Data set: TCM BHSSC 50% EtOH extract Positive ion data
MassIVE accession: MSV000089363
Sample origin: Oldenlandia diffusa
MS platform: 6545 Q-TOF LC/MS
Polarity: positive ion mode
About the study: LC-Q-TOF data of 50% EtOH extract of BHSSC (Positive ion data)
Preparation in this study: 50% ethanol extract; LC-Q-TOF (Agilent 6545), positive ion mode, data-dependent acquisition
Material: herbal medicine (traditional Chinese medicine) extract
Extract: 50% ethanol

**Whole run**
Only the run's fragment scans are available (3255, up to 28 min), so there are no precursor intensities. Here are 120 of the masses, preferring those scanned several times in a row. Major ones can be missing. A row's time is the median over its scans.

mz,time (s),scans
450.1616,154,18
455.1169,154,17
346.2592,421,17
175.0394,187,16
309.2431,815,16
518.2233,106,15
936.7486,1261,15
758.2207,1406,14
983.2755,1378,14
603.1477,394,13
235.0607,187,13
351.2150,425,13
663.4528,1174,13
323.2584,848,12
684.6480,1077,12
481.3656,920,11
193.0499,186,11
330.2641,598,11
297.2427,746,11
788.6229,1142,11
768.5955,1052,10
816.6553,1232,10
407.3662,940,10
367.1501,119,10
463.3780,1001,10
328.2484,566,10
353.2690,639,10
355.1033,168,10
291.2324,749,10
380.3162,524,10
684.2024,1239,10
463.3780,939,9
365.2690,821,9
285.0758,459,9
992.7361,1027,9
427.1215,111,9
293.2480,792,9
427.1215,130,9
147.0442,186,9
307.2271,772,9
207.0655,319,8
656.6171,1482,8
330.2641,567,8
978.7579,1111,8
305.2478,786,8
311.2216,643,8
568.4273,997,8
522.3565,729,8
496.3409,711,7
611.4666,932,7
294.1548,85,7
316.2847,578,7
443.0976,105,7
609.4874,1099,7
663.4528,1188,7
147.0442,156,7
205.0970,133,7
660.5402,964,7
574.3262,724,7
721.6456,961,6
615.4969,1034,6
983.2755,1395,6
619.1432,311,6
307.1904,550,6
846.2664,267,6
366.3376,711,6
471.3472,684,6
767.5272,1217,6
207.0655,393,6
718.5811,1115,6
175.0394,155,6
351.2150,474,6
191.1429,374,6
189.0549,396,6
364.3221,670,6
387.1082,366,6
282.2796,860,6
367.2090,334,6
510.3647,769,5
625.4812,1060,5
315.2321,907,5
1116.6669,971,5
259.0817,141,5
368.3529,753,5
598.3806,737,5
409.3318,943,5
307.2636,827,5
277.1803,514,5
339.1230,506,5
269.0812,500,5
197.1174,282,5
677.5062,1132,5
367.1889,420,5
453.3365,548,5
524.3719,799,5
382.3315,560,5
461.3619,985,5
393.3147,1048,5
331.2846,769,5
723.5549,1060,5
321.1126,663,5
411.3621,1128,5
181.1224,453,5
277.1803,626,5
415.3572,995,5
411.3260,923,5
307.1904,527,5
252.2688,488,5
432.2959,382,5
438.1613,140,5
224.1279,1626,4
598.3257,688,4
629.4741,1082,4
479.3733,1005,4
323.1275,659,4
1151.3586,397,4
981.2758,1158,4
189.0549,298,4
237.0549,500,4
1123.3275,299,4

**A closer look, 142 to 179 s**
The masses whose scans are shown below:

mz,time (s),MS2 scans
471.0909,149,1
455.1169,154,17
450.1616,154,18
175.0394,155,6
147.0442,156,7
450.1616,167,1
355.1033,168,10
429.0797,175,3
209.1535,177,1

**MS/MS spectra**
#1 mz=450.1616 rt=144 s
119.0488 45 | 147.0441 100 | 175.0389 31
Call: Likely Asperulosidic acid, CC(=O)OCC1=CC(O)C2C(C(=O)O)=COC(OC3OC(CO)C(O)C(O)C3O)C12 or a close isomer (C18H24O12, [M+NH4]+). Class: Prenol lipids.
Chance of each structure for C18H24O12 [M+NH4]+:
- Asperulosidic acid, CC(=O)OCC1=CC(O)C2C(C(=O)O)=COC(OC3OC(CO)C(O)C(O)C3O)C12: 0.33
- none of these: 0.67
Annotated peaks:
- 119.0488 C8H7O+
- 147.0441 C9H7O2+
- 175.0389 C10H7O3+

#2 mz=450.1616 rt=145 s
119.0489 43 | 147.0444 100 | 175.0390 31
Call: Likely Asperulosidic acid, CC(=O)OCC1=CC(O)C2C(C(=O)O)=COC(OC3OC(CO)C(O)C(O)C3O)C12 or a close isomer (C18H24O12, [M+NH4]+). Class: Prenol lipids.
Chance of each structure for C18H24O12 [M+NH4]+:
- Asperulosidic acid, CC(=O)OCC1=CC(O)C2C(C(=O)O)=COC(OC3OC(CO)C(O)C(O)C3O)C12: 0.33
- none of these: 0.67
Annotated peaks:
- 119.0489 C8H7O+
- 147.0444 C9H7O2+
- 175.0390 C10H7O3+

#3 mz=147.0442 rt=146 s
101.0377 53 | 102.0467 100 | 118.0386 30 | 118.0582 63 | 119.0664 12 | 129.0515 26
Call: Best ion formula, uncertain: C9H7O2+. This spectrum alone may not be enough to confirm it.
Annotated peaks:
- 101.0377 C8H5+ (CH2O2 lost)
- 102.0467 C8H6+•

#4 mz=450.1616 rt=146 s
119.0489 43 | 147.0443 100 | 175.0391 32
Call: Likely Asperulosidic acid, CC(=O)OCC1=CC(O)C2C(C(=O)O)=COC(OC3OC(CO)C(O)C(O)C3O)C12 or a close isomer (C18H24O12, [M+NH4]+). Class: Prenol lipids.
Chance of each structure for C18H24O12 [M+NH4]+:
- Asperulosidic acid, CC(=O)OCC1=CC(O)C2C(C(=O)O)=COC(OC3OC(CO)C(O)C(O)C3O)C12: 0.33
- none of these: 0.67
Annotated peaks:
- 119.0489 C8H7O+
- 147.0443 C9H7O2+
- 175.0391 C10H7O3+

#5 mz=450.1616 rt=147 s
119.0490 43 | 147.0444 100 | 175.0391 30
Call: Likely Asperulosidic acid, CC(=O)OCC1=CC(O)C2C(C(=O)O)=COC(OC3OC(CO)C(O)C(O)C3O)C12 or a close isomer (C18H24O12, [M+NH4]+). Class: Prenol lipids.
Chance of each structure for C18H24O12 [M+NH4]+:
- Asperulosidic acid, CC(=O)OCC1=CC(O)C2C(C(=O)O)=COC(OC3OC(CO)C(O)C(O)C3O)C12: 0.33
- none of these: 0.67
Annotated peaks:
- 119.0490 C8H7O+
- 147.0444 C9H7O2+
- 175.0391 C10H7O3+

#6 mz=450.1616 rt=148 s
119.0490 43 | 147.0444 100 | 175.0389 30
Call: Likely Asperulosidic acid, CC(=O)OCC1=CC(O)C2C(C(=O)O)=COC(OC3OC(CO)C(O)C(O)C3O)C12 or a close isomer (C18H24O12, [M+NH4]+). Class: Prenol lipids.
Chance of each structure for C18H24O12 [M+NH4]+:
- Asperulosidic acid, CC(=O)OCC1=CC(O)C2C(C(=O)O)=COC(OC3OC(CO)C(O)C(O)C3O)C12: 0.33
- none of these: 0.67
Annotated peaks:
- 119.0490 C8H7O+
- 147.0444 C9H7O2+
- 175.0389 C10H7O3+

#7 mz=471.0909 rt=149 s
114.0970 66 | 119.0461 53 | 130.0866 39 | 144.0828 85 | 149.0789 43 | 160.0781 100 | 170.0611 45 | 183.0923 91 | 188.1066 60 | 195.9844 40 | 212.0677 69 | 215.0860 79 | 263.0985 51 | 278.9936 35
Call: Best ion formula, uncertain: C18H24KO12+. This ion alone may not settle the call. Some main peaks are unassigned, so the spectrum may be mixed.

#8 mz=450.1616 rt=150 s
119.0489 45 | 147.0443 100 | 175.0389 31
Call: Likely Asperulosidic acid, CC(=O)OCC1=CC(O)C2C(C(=O)O)=COC(OC3OC(CO)C(O)C(O)C3O)C12 or a close isomer (C18H24O12, [M+NH4]+). Class: Prenol lipids.
Chance of each structure for C18H24O12 [M+NH4]+:
- Asperulosidic acid, CC(=O)OCC1=CC(O)C2C(C(=O)O)=COC(OC3OC(CO)C(O)C(O)C3O)C12: 0.33
- none of these: 0.67
Annotated peaks:
- 119.0489 C8H7O+
- 147.0443 C9H7O2+
- 175.0389 C10H7O3+

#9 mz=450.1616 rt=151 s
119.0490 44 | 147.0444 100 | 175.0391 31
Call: Likely Asperulosidic acid, CC(=O)OCC1=CC(O)C2C(C(=O)O)=COC(OC3OC(CO)C(O)C(O)C3O)C12 or a close isomer (C18H24O12, [M+NH4]+). Class: Prenol lipids.
Chance of each structure for C18H24O12 [M+NH4]+:
- Asperulosidic acid, CC(=O)OCC1=CC(O)C2C(C(=O)O)=COC(OC3OC(CO)C(O)C(O)C3O)C12: 0.33
- none of these: 0.67
Annotated peaks:
- 119.0490 C8H7O+
- 147.0444 C9H7O2+
- 175.0391 C10H7O3+

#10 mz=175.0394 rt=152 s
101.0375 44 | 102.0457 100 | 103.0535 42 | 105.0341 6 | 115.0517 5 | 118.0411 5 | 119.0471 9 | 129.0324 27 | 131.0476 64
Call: Composition C10H7O3+; not identified further.
Annotated peaks:
- 101.0375 C8H5+ (C2H2O3 lost)
- 102.0457 C8H6+•
- 103.0535 C8H7+ (C2O3 lost)
- 105.0341 C7H5O+ (C3H2O2 lost)
- 129.0324 C9H5O+ (CH2O2 lost)

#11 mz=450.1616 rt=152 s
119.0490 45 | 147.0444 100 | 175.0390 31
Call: Likely Asperulosidic acid, CC(=O)OCC1=CC(O)C2C(C(=O)O)=COC(OC3OC(CO)C(O)C(O)C3O)C12 or a close isomer (C18H24O12, [M+NH4]+). Class: Prenol lipids.
Chance of each structure for C18H24O12 [M+NH4]+:
- Asperulosidic acid, CC(=O)OCC1=CC(O)C2C(C(=O)O)=COC(OC3OC(CO)C(O)C(O)C3O)C12: 0.33
- none of these: 0.67
Annotated peaks:
- 119.0490 C8H7O+
- 147.0444 C9H7O2+
- 175.0390 C10H7O3+

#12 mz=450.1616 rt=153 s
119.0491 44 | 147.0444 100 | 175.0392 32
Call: Likely Asperulosidic acid, CC(=O)OCC1=CC(O)C2C(C(=O)O)=COC(OC3OC(CO)C(O)C(O)C3O)C12 or a close isomer (C18H24O12, [M+NH4]+). Class: Prenol lipids.
Chance of each structure for C18H24O12 [M+NH4]+:
- Asperulosidic acid, CC(=O)OCC1=CC(O)C2C(C(=O)O)=COC(OC3OC(CO)C(O)C(O)C3O)C12: 0.33
- none of these: 0.67
Annotated peaks:
- 119.0491 C8H7O+
- 147.0444 C9H7O2+
- 175.0392 C10H7O3+

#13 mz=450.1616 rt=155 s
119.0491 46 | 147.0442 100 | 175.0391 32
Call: Likely Asperulosidic acid, CC(=O)OCC1=CC(O)C2C(C(=O)O)=COC(OC3OC(CO)C(O)C(O)C3O)C12 or a close isomer (C18H24O12, [M+NH4]+). Class: Prenol lipids.
Chance of each structure for C18H24O12 [M+NH4]+:
- Asperulosidic acid, CC(=O)OCC1=CC(O)C2C(C(=O)O)=COC(OC3OC(CO)C(O)C(O)C3O)C12: 0.33
- none of these: 0.67
Annotated peaks:
- 119.0491 C8H7O+
- 147.0442 C9H7O2+
- 175.0391 C10H7O3+

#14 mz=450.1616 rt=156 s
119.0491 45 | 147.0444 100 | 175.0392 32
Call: Likely Asperulosidic acid, CC(=O)OCC1=CC(O)C2C(C(=O)O)=COC(OC3OC(CO)C(O)C(O)C3O)C12 or a close isomer (C18H24O12, [M+NH4]+). Class: Prenol lipids.
Chance of each structure for C18H24O12 [M+NH4]+:
- Asperulosidic acid, CC(=O)OCC1=CC(O)C2C(C(=O)O)=COC(OC3OC(CO)C(O)C(O)C3O)C12: 0.33
- none of these: 0.67
Annotated peaks:
- 119.0491 C8H7O+
- 147.0444 C9H7O2+
- 175.0392 C10H7O3+

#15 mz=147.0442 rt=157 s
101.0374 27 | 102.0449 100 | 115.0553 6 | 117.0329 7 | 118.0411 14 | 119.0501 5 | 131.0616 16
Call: Best ion formula, uncertain: C9H7O2+. This spectrum alone may not be enough to confirm it.

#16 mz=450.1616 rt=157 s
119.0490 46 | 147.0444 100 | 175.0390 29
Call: Likely Asperulosidic acid, CC(=O)OCC1=CC(O)C2C(C(=O)O)=COC(OC3OC(CO)C(O)C(O)C3O)C12 or a close isomer (C18H24O12, [M+NH4]+). Class: Prenol lipids.
Chance of each structure for C18H24O12 [M+NH4]+:
- Asperulosidic acid, CC(=O)OCC1=CC(O)C2C(C(=O)O)=COC(OC3OC(CO)C(O)C(O)C3O)C12: 0.33
- none of these: 0.67
Annotated peaks:
- 119.0490 C8H7O+
- 147.0444 C9H7O2+
- 175.0390 C10H7O3+

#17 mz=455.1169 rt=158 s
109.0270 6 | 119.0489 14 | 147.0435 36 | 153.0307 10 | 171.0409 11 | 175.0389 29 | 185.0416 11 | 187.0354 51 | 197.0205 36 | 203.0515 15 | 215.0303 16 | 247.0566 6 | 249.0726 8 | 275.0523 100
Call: This mass peaks at the same time as that of scan 1, and together they fit one molecule, C18H24O12, as [M+NH4]+ there and [M+Na]+ here. Putatively Asperulosidic acid (C18H24O12, [M+Na]+): CC(=O)OCC1=CC(O)C2C(C(=O)O)=COC(OC3OC(CO)C(O)C(O)C3O)C12 Isomers are not excluded. Class: Lipids and lipid-like molecules > Prenol lipids.
Annotated peaks:
- 119.0489 C8H7O+
- 147.0435 C9H7O2+
- 153.0307 C9H6NaO+
- 171.0409 C9H8NaO2+
- 175.0389 C10H7O3+
- 185.0416 C6H10NaO5+
- 187.0354 C9H8NaO3+
- 197.0205 C10H6NaO3+
- 203.0515 C6H12NaO6+
- 215.0303 C10H8NaO4+
- 247.0566 C11H12NaO5+
- 249.0726 C11H14NaO5+
- 275.0523 C12H12NaO6+

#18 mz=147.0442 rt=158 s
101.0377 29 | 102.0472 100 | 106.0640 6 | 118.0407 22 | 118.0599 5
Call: Best ion formula, uncertain: C9H7O2+. This spectrum alone may not be enough to confirm it.

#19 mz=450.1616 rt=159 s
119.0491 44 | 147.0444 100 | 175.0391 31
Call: Likely Asperulosidic acid, CC(=O)OCC1=CC(O)C2C(C(=O)O)=COC(OC3OC(CO)C(O)C(O)C3O)C12 or a close isomer (C18H24O12, [M+NH4]+). Class: Prenol lipids.
Chance of each structure for C18H24O12 [M+NH4]+:
- Asperulosidic acid, CC(=O)OCC1=CC(O)C2C(C(=O)O)=COC(OC3OC(CO)C(O)C(O)C3O)C12: 0.33
- none of these: 0.67
Annotated peaks:
- 119.0491 C8H7O+
- 147.0444 C9H7O2+
- 175.0391 C10H7O3+

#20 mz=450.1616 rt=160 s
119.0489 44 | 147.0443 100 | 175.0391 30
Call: Likely Asperulosidic acid, CC(=O)OCC1=CC(O)C2C(C(=O)O)=COC(OC3OC(CO)C(O)C(O)C3O)C12 or a close isomer (C18H24O12, [M+NH4]+). Class: Prenol lipids.
Chance of each structure for C18H24O12 [M+NH4]+:
- Asperulosidic acid, CC(=O)OCC1=CC(O)C2C(C(=O)O)=COC(OC3OC(CO)C(O)C(O)C3O)C12: 0.33
- none of these: 0.67
Annotated peaks:
- 119.0489 C8H7O+
- 147.0443 C9H7O2+
- 175.0391 C10H7O3+

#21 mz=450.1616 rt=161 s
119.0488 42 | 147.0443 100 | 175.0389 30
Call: Likely Asperulosidic acid, CC(=O)OCC1=CC(O)C2C(C(=O)O)=COC(OC3OC(CO)C(O)C(O)C3O)C12 or a close isomer (C18H24O12, [M+NH4]+). Class: Prenol lipids.
Chance of each structure for C18H24O12 [M+NH4]+:
- Asperulosidic acid, CC(=O)OCC1=CC(O)C2C(C(=O)O)=COC(OC3OC(CO)C(O)C(O)C3O)C12: 0.33
- none of these: 0.67
Annotated peaks:
- 119.0488 C8H7O+
- 147.0443 C9H7O2+
- 175.0389 C10H7O3+

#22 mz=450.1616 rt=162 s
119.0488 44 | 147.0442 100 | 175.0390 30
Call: Likely Asperulosidic acid, CC(=O)OCC1=CC(O)C2C(C(=O)O)=COC(OC3OC(CO)C(O)C(O)C3O)C12 or a close isomer (C18H24O12, [M+NH4]+). Class: Prenol lipids.
Chance of each structure for C18H24O12 [M+NH4]+:
- Asperulosidic acid, CC(=O)OCC1=CC(O)C2C(C(=O)O)=COC(OC3OC(CO)C(O)C(O)C3O)C12: 0.33
- none of these: 0.67
Annotated peaks:
- 119.0488 C8H7O+
- 147.0442 C9H7O2+
- 175.0390 C10H7O3+

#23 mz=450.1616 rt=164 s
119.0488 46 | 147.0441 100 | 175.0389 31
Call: Likely Asperulosidic acid, CC(=O)OCC1=CC(O)C2C(C(=O)O)=COC(OC3OC(CO)C(O)C(O)C3O)C12 or a close isomer (C18H24O12, [M+NH4]+). Class: Prenol lipids.
Chance of each structure for C18H24O12 [M+NH4]+:
- Asperulosidic acid, CC(=O)OCC1=CC(O)C2C(C(=O)O)=COC(OC3OC(CO)C(O)C(O)C3O)C12: 0.33
- none of these: 0.67
Annotated peaks:
- 119.0488 C8H7O+
- 147.0441 C9H7O2+
- 175.0389 C10H7O3+

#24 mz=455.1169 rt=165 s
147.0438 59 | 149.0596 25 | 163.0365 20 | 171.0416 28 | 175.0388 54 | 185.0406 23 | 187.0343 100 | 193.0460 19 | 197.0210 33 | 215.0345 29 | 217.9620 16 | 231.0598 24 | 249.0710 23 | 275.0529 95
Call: This mass peaks at the same time as that of scan 1, and the two masses fit one molecule, C18H24O12, as [M+NH4]+ there and [M+Na]+ here. Tentatively Asperulosidic acid, CC(=O)OCC1=CC(O)C2C(C(=O)O)=COC(OC3OC(CO)C(O)C(O)C3O)C12 or a related isomer (C18H24O12, [M+Na]+). Class: Prenol lipids.
Annotated peaks:
- 147.0438 C9H7O2+
- 149.0596 C9H9O2+
- 163.0365 C7H8NaO3+
- 171.0416 C9H8NaO2+
- 175.0388 C10H7O3+
- 185.0406 C6H10NaO5+
- 193.0460 C8H10NaO4+
- 197.0210 C10H6NaO3+
- 249.0710 C11H14NaO5+
- 275.0529 C12H12NaO6+

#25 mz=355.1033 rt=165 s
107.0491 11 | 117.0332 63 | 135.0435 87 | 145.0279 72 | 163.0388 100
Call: Chlorogenic Acid, C16H18O9, [M+H]+, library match (level 2). SMILES O=C(C=Cc1ccc(O)c(O)c1)OC1CC(O)(C(=O)O)CC(O)C1O. (Organic oxygen compounds > Organooxygen compounds).
Annotated peaks:
- 107.0491 C7H7O+
- 117.0332 C8H5O+
- 135.0435 C8H7O2+
- 145.0279 C9H5O2+
- 163.0388 C9H7O3+ caffeoyl acylium

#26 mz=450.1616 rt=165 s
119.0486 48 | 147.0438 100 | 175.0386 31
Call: Likely Asperulosidic acid, CC(=O)OCC1=CC(O)C2C(C(=O)O)=COC(OC3OC(CO)C(O)C(O)C3O)C12 or a close isomer (C18H24O12, [M+NH4]+). Class: Prenol lipids.
Chance of each structure for C18H24O12 [M+NH4]+:
- Asperulosidic acid, CC(=O)OCC1=CC(O)C2C(C(=O)O)=COC(OC3OC(CO)C(O)C(O)C3O)C12: 0.33
- none of these: 0.67
Annotated peaks:
- 119.0486 C8H7O+
- 147.0438 C9H7O2+
- 175.0386 C10H7O3+

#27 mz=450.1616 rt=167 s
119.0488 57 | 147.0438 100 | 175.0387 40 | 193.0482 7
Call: Likely Asperulosidic acid, CC(=O)OCC1=CC(O)C2C(C(=O)O)=COC(OC3OC(CO)C(O)C(O)C3O)C12 or a close isomer (C18H24O12, [M+NH4]+). Class: Prenol lipids.
Chance of each structure for C18H24O12 [M+NH4]+:
- Asperulosidic acid, CC(=O)OCC1=CC(O)C2C(C(=O)O)=COC(OC3OC(CO)C(O)C(O)C3O)C12: 0.33
- none of these: 0.67
Annotated peaks:
- 119.0488 C8H7O+
- 147.0438 C9H7O2+
- 175.0387 C10H7O3+
- 193.0482 C10H9O4+

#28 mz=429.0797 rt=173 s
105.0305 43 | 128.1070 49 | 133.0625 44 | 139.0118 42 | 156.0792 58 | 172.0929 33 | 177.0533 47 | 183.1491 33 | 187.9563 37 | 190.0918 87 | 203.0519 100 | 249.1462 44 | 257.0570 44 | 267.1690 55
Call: Small ions: 128.1070 C7H14NO+.

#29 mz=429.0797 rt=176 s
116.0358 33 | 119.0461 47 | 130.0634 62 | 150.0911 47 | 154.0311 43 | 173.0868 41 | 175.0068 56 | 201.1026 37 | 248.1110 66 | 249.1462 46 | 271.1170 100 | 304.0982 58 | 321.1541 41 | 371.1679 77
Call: Small ions: 150.0911 C9H12NO+.

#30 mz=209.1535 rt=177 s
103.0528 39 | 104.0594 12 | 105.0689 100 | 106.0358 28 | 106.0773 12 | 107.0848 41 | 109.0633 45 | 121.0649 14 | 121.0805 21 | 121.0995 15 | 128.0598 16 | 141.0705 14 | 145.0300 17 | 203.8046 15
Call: Likely formula C13H20O2 ([M+H]+, ion C13H21O2+). Some main peaks are unassigned, so the spectrum may be mixed.

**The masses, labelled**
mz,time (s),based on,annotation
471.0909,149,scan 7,tentatively C18H24KO12+ (the spectrum may be mixed)
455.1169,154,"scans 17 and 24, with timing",probably [M+Na]+ of the molecule that gives 450.1616 (likely Asperulosidic acid or an isomer)
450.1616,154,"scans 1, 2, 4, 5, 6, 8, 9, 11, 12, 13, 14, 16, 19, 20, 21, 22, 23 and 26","likely Asperulosidic acid or an isomer, C18H24O12 [M+NH4]+"
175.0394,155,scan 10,C10H7O3+
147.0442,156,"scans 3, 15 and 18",tentatively C9H7O2+
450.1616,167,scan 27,"likely Asperulosidic acid or an isomer, C18H24O12 [M+NH4]+"
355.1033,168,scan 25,"putatively Chlorogenic Acid, C16H18O9 [M+H]+"
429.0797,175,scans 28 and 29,unknown
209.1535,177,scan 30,probably C13H20O2 [M+H]+ (the spectrum may be mixed)

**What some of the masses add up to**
- At 154 s, 2 masses probably come from one molecule, likely Asperulosidic acid or an isomer (C18H24O12): 450.1616 [M+NH4]+ and 455.1169 [M+Na]+.